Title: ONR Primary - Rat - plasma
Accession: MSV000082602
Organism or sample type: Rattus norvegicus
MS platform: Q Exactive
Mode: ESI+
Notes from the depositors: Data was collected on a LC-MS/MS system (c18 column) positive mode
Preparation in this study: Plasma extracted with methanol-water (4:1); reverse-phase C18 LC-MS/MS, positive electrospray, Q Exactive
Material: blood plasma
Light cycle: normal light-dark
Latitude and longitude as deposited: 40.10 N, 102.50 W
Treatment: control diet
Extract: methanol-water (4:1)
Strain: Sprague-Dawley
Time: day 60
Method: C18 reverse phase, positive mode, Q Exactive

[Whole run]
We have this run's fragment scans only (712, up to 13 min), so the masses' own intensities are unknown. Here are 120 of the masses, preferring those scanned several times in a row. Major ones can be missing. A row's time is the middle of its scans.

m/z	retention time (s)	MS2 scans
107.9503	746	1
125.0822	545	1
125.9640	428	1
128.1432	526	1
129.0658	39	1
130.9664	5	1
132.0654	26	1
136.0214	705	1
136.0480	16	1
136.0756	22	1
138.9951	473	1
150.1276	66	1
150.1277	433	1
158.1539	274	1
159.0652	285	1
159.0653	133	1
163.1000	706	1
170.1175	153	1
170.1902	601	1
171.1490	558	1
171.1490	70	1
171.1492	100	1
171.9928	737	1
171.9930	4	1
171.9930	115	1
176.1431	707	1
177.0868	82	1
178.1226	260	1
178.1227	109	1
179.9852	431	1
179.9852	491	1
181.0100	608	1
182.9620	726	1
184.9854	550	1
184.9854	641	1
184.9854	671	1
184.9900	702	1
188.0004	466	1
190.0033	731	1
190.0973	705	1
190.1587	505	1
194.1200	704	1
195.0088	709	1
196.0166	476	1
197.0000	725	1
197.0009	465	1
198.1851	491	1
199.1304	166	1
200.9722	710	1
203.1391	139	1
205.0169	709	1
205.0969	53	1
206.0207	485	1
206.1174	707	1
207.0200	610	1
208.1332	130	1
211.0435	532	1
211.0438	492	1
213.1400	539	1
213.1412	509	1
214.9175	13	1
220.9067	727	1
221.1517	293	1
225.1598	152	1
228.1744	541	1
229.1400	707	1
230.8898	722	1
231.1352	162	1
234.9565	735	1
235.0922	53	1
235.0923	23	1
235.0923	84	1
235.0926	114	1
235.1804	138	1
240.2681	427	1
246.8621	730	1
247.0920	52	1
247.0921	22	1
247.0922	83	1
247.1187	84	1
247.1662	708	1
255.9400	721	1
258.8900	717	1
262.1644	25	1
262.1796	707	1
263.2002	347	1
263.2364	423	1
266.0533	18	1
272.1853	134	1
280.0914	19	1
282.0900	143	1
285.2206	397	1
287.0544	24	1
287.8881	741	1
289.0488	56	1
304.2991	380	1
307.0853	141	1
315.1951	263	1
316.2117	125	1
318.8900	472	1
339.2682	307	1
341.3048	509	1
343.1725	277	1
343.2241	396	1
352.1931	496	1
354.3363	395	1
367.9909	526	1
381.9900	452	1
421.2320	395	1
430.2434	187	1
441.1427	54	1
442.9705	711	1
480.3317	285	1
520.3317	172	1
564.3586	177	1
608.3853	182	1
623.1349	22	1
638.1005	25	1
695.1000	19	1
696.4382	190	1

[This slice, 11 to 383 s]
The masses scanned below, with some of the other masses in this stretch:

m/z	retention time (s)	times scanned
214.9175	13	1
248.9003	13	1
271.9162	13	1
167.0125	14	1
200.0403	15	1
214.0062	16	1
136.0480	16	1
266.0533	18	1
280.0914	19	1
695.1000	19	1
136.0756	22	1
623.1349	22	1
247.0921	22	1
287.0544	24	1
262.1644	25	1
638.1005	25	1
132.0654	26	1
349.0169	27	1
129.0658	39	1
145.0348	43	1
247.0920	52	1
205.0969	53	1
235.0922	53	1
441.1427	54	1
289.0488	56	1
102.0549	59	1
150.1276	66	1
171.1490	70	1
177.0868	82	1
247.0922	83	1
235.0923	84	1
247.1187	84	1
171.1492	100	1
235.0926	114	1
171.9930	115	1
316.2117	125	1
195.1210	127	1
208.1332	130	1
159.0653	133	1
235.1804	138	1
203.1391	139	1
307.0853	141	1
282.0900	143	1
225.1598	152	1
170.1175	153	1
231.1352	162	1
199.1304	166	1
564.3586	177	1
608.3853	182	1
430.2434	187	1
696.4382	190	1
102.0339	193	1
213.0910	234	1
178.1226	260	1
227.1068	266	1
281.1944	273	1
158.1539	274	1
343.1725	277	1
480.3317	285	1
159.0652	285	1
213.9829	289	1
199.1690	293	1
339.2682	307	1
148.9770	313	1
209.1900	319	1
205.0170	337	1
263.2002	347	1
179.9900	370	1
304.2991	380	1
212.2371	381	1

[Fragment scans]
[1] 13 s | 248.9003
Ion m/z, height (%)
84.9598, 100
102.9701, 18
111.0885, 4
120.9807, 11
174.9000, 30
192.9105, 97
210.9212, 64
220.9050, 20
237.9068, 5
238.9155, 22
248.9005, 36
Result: Likely inorganic or metal-containing ion.

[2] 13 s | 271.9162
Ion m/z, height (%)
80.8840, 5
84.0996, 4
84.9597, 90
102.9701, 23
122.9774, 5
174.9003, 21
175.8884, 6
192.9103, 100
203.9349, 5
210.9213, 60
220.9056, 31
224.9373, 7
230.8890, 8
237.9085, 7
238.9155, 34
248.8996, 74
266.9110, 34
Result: Likely inorganic or metal-containing ion.

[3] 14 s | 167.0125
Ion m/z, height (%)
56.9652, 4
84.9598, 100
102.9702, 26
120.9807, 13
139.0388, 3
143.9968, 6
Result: Likely calcium adduct ion: CaC5H7N2O2+.

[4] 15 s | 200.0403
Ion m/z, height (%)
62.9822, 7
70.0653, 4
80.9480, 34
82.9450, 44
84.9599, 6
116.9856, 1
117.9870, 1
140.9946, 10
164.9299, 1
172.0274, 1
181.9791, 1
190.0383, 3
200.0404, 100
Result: Likely inorganic or metal-containing ion.

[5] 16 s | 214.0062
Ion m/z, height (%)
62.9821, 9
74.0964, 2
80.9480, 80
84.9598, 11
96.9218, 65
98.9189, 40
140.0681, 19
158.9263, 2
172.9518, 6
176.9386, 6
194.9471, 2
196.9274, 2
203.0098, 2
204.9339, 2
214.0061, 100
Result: Likely inorganic or metal-containing ion.

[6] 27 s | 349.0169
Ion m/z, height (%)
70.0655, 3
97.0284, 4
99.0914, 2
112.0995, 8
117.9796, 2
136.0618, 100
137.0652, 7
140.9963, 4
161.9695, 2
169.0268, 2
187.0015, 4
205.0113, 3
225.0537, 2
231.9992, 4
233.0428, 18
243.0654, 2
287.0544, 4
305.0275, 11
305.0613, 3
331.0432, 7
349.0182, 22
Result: Mass differences fit CO2 to 305.0275.

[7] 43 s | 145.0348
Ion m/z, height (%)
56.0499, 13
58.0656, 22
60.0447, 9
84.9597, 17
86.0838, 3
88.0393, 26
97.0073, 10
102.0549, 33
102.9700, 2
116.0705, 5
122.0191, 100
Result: No confident match or formula.

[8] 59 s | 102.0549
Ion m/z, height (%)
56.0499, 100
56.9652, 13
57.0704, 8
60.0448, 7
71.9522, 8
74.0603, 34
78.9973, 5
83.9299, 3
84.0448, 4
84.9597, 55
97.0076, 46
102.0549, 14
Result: Ion C4H8NO2+, likely [M+H]+ of C4H7NO2; structure open. Class: Carboxylic acids and derivatives.
Possible structures for C4H9NO3 [M+H-H2O]+ (probability): threonine, CC(O)C(N)C(=O)O: 0.16; not listed: 0.84
Peaks: 56.0499: C3H6N+; 60.0448: C2H6NO+; 74.0603: C3H8NO+; 102.0549: C4H8NO2+ precursor

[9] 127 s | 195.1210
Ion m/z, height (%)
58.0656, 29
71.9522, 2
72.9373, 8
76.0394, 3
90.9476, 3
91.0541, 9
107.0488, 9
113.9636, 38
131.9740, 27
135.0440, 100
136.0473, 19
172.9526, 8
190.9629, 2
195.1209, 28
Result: Ion C11H16NO2+, likely [M]+ of C11H16NO2; structure open. What was isolated is the M+1 isotope of that ion.

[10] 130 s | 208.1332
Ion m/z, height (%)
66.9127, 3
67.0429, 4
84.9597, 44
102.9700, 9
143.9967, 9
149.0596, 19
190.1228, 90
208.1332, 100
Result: Ion formula C12H18NO2+; adduct and structure open. This scan alone may not settle the call.
Peaks: 149.0596: C9H9O2+; 190.1228: C12H16NO+; 208.1332: C12H18NO2+ precursor

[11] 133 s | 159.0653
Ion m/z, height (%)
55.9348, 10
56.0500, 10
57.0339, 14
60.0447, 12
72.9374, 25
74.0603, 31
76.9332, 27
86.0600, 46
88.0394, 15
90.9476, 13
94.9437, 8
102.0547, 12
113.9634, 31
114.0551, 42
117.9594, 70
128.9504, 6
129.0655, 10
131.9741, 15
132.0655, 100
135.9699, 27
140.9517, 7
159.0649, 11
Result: Likely inorganic or metal-containing ion. This scan alone may not settle the call.

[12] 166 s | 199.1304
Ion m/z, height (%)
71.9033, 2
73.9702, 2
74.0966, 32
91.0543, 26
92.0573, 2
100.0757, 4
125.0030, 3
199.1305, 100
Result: Ion formula probably C14H16N+. What was isolated is the M+1 isotope of that ion.

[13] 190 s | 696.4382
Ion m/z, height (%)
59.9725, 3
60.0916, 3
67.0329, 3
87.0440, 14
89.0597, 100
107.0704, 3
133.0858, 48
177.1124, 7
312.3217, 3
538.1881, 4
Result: Likely HO-PEG15-OH, OCCOCCOCCOCCOCCOCCOCCOCCOCCOCCOCCOCCOCCOCCOCCO (C30H62O16, [M+NH4]+). Class: Organooxygen compounds.
Possible structures for C30H62O16 [M+NH4]+ (probability): HO-PEG15-OH, OCCOCCOCCOCCOCCOCCOCCOCCOCCOCCOCCOCCOCCOCCOCCO: 0.89; not listed: 0.11
Peaks: 87.0440: C4H7O2+; 89.0597: C4H9O2+ (*CCOCCO); 133.0858: C6H13O3+ (*CCOCCOCCO); 177.1124: C8H17O4+ (*CCOCCOCCOCCO)

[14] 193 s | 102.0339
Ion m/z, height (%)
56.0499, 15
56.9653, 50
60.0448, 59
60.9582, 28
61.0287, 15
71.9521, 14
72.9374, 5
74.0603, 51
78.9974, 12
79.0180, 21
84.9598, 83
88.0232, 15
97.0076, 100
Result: Unknown.

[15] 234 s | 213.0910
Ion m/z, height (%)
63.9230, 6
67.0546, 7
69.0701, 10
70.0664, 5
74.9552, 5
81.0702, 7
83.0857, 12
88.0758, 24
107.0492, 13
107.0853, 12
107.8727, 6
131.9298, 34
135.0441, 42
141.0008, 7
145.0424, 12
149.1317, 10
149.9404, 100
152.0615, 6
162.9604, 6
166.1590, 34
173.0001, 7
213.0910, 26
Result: Ion formula probably C14H13O2+. This scan alone may not settle the call. Some main peaks are unassigned, so the spectrum may be mixed.

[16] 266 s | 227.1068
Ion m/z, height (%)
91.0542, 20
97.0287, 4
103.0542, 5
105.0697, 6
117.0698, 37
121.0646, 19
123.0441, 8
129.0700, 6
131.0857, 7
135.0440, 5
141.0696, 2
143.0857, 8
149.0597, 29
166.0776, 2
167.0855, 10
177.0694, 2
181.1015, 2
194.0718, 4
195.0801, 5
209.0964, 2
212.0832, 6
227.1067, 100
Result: Tentatively Pinosylvin methyl ether, COc1cc(O)cc(C=Cc2ccccc2)c1 (C15H14O2, [M+H]+). Class: Stilbenes.
Possible structures for C15H14O2 [M+H]+ (probability): Pinosylvin methyl ether, COc1cc(O)cc(C=Cc2ccccc2)c1: 0.65; C=C1C(OC)=CC(=O)C1C=Cc1ccccc1: 0.04; 5-methoxy-2-[(E)-2-phenylethenyl]phenol, COc1ccc(C=Cc2ccccc2)c(O)c1: 0.03; not listed: 0.28
Peaks: 91.0542: C7H7+; 97.0287: C5H5O2+; 103.0542: C8H7+; 105.0697: C8H9+; 117.0698: C9H9+; 121.0646: C8H9O+; 123.0441: C7H7O2+; 129.0700: C10H9+; 131.0857: C10H11+; 135.0440: C8H7O2+; 141.0696: C11H9+; 143.0857: C11H11+; 149.0597: C9H9O2+; 167.0855: C13H11+; 177.0694: C14H9+; 181.1015: C14H13+; 194.0718: C14H10O+•; 195.0801: C14H11O+; 209.0964: C15H13O+; 212.0832: C14H12O2+•; 227.1067: C15H15O2+ precursor

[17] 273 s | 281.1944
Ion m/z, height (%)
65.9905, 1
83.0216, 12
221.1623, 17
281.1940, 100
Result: Ion formula probably C12H26N4NaO2+. Class: Carboxylic acids and derivatives.
Peaks: 221.1623: C11H22N2NaO+; 281.1940: C12H26N4NaO2+ precursor

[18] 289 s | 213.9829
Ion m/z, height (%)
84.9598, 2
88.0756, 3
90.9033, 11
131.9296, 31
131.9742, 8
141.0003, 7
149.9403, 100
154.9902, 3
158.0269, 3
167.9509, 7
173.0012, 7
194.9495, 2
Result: Likely inorganic or metal-containing ion.

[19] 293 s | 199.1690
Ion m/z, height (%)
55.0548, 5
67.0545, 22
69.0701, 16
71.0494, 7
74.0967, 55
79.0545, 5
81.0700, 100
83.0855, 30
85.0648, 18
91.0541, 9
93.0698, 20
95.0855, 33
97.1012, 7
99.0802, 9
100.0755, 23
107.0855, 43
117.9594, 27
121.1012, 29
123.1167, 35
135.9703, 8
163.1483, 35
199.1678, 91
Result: Ion C12H23O2+, likely [M+H]+ of C12H22O2; structure open.
Peaks: 55.0548: C4H7+; 67.0545: C5H7+; 69.0701: C5H9+; 71.0494: C4H7O+; 79.0545: C6H7+; 81.0700: C6H9+; 83.0855: C6H11+; 85.0648: C5H9O+; 91.0541: C7H7+; 93.0698: C7H9+; 95.0855: C7H11+; 97.1012: C7H13+; 99.0802: C6H11O+; 107.0855: C8H11+; 121.1012: C9H13+; 123.1167: C9H15+; 163.1483: C12H19+; 199.1678: C12H23O2+ precursor

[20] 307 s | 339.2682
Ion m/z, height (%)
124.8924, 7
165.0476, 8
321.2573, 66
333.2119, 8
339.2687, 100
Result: Ion formula C24H35O+; adduct and structure open. This scan alone may not settle the call.
Peaks: 321.2573: C24H33+; 339.2687: C24H35O+ precursor

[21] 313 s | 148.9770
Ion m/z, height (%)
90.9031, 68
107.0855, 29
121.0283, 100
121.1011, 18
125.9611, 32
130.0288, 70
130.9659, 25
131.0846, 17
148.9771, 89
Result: Likely inorganic or metal-containing ion.

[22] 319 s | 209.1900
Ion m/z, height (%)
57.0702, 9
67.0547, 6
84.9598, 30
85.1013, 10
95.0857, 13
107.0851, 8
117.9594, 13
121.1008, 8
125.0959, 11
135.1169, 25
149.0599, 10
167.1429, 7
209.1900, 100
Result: Ion formula C14H25O+; adduct and structure open.
Peaks: 57.0702: C4H9+; 67.0547: C5H7+; 85.1013: C6H13+; 95.0857: C7H11+; 107.0851: C8H11+; 121.1008: C9H13+; 125.0959: C8H13O+; 135.1169: C10H15+; 167.1429: C11H19O+; 209.1900: C14H25O+ precursor

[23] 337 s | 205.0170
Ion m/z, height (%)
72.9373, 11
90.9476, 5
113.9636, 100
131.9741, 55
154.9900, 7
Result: Likely inorganic or metal-containing ion.

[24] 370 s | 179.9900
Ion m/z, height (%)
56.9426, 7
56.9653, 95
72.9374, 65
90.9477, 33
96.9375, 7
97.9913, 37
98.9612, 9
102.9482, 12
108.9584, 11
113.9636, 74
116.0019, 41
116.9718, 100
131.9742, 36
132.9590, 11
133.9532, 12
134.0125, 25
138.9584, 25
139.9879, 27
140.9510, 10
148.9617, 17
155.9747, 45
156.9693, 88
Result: Likely inorganic or metal-containing ion.

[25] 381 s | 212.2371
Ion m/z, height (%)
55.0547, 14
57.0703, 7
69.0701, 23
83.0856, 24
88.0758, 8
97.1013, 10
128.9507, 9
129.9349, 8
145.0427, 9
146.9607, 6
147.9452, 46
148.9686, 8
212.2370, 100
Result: Ion formula C14H30N+; adduct and structure open.

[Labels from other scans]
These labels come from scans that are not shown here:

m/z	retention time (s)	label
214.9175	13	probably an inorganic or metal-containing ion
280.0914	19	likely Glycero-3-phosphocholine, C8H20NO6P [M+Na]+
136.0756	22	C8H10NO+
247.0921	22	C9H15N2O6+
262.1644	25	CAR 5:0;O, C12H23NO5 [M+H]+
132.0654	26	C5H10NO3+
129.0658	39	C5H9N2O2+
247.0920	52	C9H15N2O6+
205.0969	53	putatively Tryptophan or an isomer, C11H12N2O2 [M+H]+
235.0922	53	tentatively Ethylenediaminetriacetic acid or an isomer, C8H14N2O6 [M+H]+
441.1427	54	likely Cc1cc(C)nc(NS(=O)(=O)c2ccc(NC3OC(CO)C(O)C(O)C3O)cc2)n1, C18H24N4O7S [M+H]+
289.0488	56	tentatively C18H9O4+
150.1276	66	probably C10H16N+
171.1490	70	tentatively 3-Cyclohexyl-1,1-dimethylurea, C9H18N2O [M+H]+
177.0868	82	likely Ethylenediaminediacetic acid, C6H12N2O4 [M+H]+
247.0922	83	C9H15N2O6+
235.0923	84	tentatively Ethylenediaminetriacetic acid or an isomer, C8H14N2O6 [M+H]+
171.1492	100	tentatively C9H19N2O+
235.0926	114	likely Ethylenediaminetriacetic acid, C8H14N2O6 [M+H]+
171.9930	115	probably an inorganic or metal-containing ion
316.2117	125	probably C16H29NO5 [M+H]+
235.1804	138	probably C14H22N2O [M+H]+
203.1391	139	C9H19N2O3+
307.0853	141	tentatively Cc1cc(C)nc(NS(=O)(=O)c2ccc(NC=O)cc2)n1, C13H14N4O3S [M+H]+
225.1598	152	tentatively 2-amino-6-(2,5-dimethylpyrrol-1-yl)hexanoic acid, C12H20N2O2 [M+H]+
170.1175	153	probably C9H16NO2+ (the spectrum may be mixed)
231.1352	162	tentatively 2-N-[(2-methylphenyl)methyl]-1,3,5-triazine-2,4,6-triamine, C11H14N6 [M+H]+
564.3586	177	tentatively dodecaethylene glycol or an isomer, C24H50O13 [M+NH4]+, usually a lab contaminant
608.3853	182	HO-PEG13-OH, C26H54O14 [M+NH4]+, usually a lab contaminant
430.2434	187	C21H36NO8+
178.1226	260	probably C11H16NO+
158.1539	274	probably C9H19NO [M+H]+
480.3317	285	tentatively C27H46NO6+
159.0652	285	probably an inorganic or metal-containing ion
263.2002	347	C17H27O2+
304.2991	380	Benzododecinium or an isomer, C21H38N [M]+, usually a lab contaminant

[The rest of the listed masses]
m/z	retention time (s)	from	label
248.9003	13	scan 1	probably an inorganic or metal-containing ion
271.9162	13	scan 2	probably an inorganic or metal-containing ion
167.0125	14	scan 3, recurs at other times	probably a calcium adduct ion (perhaps background, or a peak's tail)
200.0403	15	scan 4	probably an inorganic or metal-containing ion
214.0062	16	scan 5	probably an inorganic or metal-containing ion
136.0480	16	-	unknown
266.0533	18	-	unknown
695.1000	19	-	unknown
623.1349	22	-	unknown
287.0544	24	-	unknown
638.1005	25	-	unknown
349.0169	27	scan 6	unknown
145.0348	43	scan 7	unknown
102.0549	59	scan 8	probably C4H7NO2 [M+H]+
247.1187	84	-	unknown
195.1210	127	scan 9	perhaps an isotope peak of C11H16NO2+
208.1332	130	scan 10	probably C12H18NO2+
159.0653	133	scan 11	probably an inorganic or metal-containing ion
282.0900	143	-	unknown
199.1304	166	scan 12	perhaps an isotope peak of C14H16N+
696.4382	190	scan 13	likely HO-PEG15-OH, C30H62O16 [M+NH4]+, usually a lab contaminant
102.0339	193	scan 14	unknown
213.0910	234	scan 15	tentatively C14H13O2+ (the spectrum may be mixed)
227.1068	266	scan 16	tentatively Pinosylvin methyl ether, C15H14O2 [M+H]+
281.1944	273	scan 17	tentatively C12H26N4NaO2+
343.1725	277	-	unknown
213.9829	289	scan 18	probably an inorganic or metal-containing ion
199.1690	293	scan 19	probably C12H22O2 [M+H]+
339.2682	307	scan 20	probably C24H35O+
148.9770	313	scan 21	probably an inorganic or metal-containing ion
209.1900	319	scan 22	C14H25O+
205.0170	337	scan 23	probably an inorganic or metal-containing ion
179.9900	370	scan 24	probably an inorganic or metal-containing ion
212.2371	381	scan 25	probably C14H30N+